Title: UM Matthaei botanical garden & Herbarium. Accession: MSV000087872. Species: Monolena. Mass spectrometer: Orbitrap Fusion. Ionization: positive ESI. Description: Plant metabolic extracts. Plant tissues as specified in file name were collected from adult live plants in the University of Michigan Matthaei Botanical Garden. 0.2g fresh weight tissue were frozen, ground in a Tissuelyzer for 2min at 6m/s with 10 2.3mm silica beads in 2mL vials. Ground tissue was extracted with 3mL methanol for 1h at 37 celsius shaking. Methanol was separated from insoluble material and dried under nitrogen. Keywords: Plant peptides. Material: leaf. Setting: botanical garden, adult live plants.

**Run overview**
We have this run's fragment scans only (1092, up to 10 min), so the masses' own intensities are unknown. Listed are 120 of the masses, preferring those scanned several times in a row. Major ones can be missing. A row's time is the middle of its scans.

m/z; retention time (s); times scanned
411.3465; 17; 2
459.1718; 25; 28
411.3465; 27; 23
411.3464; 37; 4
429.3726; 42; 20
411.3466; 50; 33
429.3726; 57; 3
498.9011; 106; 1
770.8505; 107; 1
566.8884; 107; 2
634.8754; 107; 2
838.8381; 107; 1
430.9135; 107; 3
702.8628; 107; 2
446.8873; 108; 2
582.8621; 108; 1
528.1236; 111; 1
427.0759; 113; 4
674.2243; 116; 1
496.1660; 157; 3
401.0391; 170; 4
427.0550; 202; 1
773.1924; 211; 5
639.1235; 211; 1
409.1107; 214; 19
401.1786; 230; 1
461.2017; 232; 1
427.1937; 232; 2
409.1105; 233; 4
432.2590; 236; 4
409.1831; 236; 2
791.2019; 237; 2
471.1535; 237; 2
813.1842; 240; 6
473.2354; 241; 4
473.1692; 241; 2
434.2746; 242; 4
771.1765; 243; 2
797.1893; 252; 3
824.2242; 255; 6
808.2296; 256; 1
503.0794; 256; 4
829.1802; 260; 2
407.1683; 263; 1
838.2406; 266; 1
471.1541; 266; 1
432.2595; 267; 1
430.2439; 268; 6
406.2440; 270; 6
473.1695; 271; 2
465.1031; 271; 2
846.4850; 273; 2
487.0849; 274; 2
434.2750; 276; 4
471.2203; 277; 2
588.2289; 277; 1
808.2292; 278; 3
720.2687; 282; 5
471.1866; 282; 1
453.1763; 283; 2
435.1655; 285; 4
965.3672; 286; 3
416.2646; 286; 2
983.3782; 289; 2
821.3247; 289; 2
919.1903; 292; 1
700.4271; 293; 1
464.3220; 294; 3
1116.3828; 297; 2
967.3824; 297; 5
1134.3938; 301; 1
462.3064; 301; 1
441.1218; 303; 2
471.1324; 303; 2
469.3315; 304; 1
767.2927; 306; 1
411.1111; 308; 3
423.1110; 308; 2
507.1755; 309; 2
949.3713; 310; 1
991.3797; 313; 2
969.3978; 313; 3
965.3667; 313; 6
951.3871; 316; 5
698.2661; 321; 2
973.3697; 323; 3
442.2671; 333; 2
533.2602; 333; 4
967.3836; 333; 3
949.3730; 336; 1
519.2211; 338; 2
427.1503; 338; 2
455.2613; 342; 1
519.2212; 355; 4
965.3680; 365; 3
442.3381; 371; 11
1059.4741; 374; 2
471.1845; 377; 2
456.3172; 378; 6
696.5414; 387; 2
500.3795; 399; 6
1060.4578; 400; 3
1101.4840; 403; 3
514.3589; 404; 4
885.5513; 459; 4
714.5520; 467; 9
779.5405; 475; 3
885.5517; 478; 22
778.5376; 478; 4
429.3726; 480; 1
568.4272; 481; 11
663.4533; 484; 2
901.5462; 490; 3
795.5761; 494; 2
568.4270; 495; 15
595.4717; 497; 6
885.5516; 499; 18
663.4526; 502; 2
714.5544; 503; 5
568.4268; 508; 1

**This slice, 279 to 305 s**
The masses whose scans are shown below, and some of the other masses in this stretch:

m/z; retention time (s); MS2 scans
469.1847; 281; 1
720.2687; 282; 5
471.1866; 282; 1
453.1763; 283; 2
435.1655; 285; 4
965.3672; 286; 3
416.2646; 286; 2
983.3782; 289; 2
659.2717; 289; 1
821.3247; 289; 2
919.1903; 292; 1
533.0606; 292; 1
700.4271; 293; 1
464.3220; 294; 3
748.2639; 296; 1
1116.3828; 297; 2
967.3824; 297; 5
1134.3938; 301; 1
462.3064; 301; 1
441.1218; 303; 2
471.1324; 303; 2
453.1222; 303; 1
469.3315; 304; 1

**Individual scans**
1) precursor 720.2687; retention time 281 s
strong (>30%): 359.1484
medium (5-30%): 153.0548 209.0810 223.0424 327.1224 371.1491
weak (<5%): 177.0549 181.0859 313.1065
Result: Low-mass fragments fit 153.0548 C8H9O3+. Candidate ion formulas, none certain: C31H46NO18+, score 0.39. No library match.

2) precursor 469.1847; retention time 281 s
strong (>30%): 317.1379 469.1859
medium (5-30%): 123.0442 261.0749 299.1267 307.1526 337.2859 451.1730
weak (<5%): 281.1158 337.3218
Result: Low-mass fragments fit 123.0442 C7H7O2+. Candidate ion formulas, none certain: C24H30NaO8+, score 0.39. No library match.

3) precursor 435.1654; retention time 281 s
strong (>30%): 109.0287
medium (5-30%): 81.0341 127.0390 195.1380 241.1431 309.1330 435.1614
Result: Best ion formula, uncertain: C22H27O9+.

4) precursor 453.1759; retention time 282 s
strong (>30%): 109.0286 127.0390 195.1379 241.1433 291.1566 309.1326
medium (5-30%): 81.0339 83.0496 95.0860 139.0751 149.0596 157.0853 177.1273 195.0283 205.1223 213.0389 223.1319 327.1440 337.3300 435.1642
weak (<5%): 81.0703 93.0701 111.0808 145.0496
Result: Neutral losses: H2O to 435.1642. Best ion formula, uncertain: C22H29O10+.

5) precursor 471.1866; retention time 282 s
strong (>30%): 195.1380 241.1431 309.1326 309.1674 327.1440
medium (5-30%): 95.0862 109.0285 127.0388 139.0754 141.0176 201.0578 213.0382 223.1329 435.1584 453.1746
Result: Neutral losses: C6H10O5 to 309.1326. Best ion formula, uncertain: C22H31O11+.

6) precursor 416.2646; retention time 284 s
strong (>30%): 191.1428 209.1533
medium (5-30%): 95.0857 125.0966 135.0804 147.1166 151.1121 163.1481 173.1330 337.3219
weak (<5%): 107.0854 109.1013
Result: Likely formula C21H34O7 ([M+NH4]+, ion C21H38NO7+).

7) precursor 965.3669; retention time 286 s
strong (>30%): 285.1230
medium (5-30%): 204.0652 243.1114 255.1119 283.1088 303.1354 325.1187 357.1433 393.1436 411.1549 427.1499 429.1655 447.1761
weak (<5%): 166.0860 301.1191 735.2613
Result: Best ion formula, uncertain: C50H58N2NaO16+. Another ion of the same compound would help confirm this.

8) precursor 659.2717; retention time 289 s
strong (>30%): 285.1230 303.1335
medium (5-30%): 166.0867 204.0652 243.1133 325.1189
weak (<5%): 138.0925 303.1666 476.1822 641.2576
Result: Likely formula C35H38N4O9 ([M+H]+, ion C35H39N4O9+). Likely class: Tetrapyrroles and derivatives.
Possible structures for C35H38N4O9 [M+H]+ (probability):
COC(=O)C1C(=O)c2c([nH]c(Cc3[nH]c(C=O)c(C)c3CCO)c2C)C1c1[nH]c(C=C2NC(=O)C(C3CO3)=C2C)c(C)c1CCC(=O)O (in silico) 0.20
none of these 0.80

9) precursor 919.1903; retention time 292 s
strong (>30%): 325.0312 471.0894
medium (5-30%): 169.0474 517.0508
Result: The ion is C42H40NaO22+. Likely class: Flavonoids.

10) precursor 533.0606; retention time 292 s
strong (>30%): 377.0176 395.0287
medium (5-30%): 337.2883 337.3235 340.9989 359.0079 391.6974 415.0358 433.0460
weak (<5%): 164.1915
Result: Candidate ion formulas, none certain: C22H23Cl2O11+, score 0.11. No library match.

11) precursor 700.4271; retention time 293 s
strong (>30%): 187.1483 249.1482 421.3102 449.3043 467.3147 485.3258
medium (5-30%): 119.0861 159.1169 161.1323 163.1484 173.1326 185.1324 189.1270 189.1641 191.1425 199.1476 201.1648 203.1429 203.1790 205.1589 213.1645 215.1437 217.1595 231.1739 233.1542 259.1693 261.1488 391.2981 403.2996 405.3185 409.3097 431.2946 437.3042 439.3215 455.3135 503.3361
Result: The ion is C36H62NO12+.

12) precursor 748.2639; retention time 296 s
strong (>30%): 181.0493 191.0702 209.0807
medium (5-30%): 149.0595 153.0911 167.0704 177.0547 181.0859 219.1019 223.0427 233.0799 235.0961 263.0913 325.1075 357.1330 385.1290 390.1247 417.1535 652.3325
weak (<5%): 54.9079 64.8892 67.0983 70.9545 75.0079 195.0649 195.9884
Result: Candidate ion formulas, none certain: C32H46NO19+, score 0.36. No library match.

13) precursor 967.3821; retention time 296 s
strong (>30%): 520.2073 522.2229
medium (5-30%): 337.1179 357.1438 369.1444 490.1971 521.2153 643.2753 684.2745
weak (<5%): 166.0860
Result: Best ion formula, uncertain: C47H59N4O18+. This scan alone may not settle the call. Some main peaks are unassigned, so the spectrum may be mixed.

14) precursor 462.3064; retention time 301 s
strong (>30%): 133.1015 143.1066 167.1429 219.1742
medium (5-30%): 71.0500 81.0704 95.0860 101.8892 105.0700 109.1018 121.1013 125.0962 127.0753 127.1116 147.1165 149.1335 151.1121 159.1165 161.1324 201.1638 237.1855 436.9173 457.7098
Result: Likely formula C23H40O8 ([M+NH4]+, ion C23H44NO8+).

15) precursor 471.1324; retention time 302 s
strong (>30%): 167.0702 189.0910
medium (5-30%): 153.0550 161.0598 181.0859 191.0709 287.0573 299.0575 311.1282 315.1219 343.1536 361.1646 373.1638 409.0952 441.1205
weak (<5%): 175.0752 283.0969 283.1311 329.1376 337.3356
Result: Likely formula C21H26O10S ([M+H]+, ion C21H27O10S+).
Possible structures for C21H26O10S [M+H]+ (probability):
COc1cc(C2Oc3c(OC)cc(CCCOS(=O)(=O)O)cc3C2CO)cc(OC)c1O (in silico) 0.18
none of these 0.82

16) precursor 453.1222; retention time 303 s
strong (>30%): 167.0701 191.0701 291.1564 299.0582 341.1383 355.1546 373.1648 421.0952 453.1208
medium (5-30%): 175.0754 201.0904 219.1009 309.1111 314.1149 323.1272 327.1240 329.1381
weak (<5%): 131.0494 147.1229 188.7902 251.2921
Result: Appears at about the same time as scan 15, and the two masses fit one molecule, C21H26O10S, as [M+H]+ there and [M+H-H2O]+ here. The ion is then C21H25O9S+.

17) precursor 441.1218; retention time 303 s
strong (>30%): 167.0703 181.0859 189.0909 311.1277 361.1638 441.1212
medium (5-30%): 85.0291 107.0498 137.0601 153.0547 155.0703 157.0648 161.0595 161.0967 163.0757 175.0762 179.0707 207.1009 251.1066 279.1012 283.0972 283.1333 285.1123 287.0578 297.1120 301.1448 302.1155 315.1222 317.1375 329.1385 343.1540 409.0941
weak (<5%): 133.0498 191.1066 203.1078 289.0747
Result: The ion is C20H25O9S+. Another ion of the same compound would help confirm this.

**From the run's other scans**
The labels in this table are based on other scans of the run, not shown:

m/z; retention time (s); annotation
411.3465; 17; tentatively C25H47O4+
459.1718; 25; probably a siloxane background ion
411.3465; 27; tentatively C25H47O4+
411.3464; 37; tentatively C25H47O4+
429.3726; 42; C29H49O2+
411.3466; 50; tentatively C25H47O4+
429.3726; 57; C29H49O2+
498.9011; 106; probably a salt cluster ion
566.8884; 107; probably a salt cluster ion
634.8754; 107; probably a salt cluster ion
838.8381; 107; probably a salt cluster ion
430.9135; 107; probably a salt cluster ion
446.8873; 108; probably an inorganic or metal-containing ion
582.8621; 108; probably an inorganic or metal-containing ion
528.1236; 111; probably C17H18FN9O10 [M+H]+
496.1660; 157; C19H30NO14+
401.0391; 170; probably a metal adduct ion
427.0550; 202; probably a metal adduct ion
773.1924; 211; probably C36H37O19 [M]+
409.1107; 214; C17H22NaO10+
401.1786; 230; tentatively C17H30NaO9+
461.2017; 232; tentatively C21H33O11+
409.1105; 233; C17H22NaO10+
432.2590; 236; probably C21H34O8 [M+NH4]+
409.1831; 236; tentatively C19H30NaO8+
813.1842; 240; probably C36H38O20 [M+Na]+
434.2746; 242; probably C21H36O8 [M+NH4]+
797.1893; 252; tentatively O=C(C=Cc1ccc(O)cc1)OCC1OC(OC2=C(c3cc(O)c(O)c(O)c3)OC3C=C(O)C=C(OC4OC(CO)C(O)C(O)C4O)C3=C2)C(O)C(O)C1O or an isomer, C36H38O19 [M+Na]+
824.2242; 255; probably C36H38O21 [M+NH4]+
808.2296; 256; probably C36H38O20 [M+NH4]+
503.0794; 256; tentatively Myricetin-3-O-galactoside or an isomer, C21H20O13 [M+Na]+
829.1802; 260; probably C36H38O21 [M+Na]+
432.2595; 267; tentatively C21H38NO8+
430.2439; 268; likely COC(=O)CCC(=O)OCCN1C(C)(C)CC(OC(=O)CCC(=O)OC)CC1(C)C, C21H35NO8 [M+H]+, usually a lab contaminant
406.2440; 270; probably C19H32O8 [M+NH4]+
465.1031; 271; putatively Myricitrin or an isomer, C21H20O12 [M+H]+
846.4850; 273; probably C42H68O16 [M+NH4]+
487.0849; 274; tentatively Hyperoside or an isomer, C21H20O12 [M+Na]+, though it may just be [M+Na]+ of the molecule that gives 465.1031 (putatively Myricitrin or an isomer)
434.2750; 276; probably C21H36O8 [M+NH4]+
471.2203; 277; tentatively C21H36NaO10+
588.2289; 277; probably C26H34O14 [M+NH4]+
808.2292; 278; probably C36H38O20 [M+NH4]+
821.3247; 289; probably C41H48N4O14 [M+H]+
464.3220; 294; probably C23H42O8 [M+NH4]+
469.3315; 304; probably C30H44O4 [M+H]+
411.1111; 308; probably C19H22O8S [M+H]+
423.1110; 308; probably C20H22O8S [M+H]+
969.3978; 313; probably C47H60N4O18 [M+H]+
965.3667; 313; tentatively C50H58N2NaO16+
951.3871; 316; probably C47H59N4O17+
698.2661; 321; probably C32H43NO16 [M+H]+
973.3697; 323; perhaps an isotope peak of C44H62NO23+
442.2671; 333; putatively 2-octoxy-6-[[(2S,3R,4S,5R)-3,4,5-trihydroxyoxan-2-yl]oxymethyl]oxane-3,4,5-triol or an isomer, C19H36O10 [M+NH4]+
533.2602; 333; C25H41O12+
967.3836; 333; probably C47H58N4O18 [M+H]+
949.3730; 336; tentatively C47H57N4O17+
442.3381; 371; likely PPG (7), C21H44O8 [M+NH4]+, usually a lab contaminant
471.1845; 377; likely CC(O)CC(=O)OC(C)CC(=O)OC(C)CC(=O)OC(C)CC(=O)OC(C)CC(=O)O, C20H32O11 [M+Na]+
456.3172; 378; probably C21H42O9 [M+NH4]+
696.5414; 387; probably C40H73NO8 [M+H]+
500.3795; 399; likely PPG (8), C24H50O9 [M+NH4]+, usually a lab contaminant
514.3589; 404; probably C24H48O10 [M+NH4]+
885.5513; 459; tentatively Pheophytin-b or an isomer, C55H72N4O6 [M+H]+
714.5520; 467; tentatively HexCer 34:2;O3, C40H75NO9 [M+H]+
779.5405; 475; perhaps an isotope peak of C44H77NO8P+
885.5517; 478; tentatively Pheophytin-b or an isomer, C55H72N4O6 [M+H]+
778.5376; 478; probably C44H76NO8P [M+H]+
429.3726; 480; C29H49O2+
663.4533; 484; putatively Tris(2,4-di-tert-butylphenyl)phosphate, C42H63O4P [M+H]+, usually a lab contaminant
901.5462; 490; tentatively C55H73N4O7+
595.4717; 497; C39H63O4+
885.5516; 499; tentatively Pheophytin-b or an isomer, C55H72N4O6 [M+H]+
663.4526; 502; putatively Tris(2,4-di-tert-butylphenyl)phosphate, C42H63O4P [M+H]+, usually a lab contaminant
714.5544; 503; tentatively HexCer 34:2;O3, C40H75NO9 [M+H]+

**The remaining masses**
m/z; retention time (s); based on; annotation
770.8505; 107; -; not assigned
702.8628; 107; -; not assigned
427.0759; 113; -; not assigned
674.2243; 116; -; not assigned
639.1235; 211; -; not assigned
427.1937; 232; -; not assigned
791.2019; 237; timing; probably [M+H]+ of the molecule that gives 813.1842 (C36H38O20)
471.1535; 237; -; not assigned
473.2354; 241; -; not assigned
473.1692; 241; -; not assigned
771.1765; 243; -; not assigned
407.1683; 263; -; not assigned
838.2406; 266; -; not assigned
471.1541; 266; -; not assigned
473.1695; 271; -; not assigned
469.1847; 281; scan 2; not assigned
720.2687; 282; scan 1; not assigned
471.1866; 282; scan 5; tentatively C22H31O11+
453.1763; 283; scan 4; tentatively C22H29O10+
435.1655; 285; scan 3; tentatively C22H27O9+
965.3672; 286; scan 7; tentatively C50H58N2NaO16+
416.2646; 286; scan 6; probably C21H34O7 [M+NH4]+
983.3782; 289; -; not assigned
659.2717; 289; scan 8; probably C35H38N4O9 [M+H]+
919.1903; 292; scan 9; C42H40NaO22+
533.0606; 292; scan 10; not assigned
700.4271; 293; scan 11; probably C36H62NO12+
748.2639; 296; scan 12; not assigned
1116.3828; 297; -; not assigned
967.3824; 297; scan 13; tentatively C47H59N4O18+ (the spectrum may be mixed)
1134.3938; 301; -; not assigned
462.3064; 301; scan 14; probably C23H40O8 [M+NH4]+
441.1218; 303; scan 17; probably C20H25O9S+
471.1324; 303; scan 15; probably C21H26O10S [M+H]+
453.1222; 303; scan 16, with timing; probably [M+H-H2O]+ of the molecule that gives 471.1324 (C21H26O10S)
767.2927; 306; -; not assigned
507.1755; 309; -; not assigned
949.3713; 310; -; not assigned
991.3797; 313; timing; probably [M+Na]+ of the molecule that gives 969.3978 (C47H60N4O18)
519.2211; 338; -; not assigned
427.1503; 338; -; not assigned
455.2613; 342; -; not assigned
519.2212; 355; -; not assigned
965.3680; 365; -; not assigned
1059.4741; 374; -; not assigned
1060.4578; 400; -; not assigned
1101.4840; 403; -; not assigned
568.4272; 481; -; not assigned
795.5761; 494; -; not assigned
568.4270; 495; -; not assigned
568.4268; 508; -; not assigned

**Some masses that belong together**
- At 240 s, 2 masses probably come from one molecule, C36H38O20: 813.1842 [M+Na]+ and 791.2019 [M+H]+.
- At 303 s, 2 masses probably come from one molecule, C21H26O10S: 471.1324 [M+H]+ and 453.1222 [M+H-H2O]+.
- At 313 s, 2 masses probably come from one molecule, C47H60N4O18: 969.3978 [M+H]+ and 991.3797 [M+Na]+.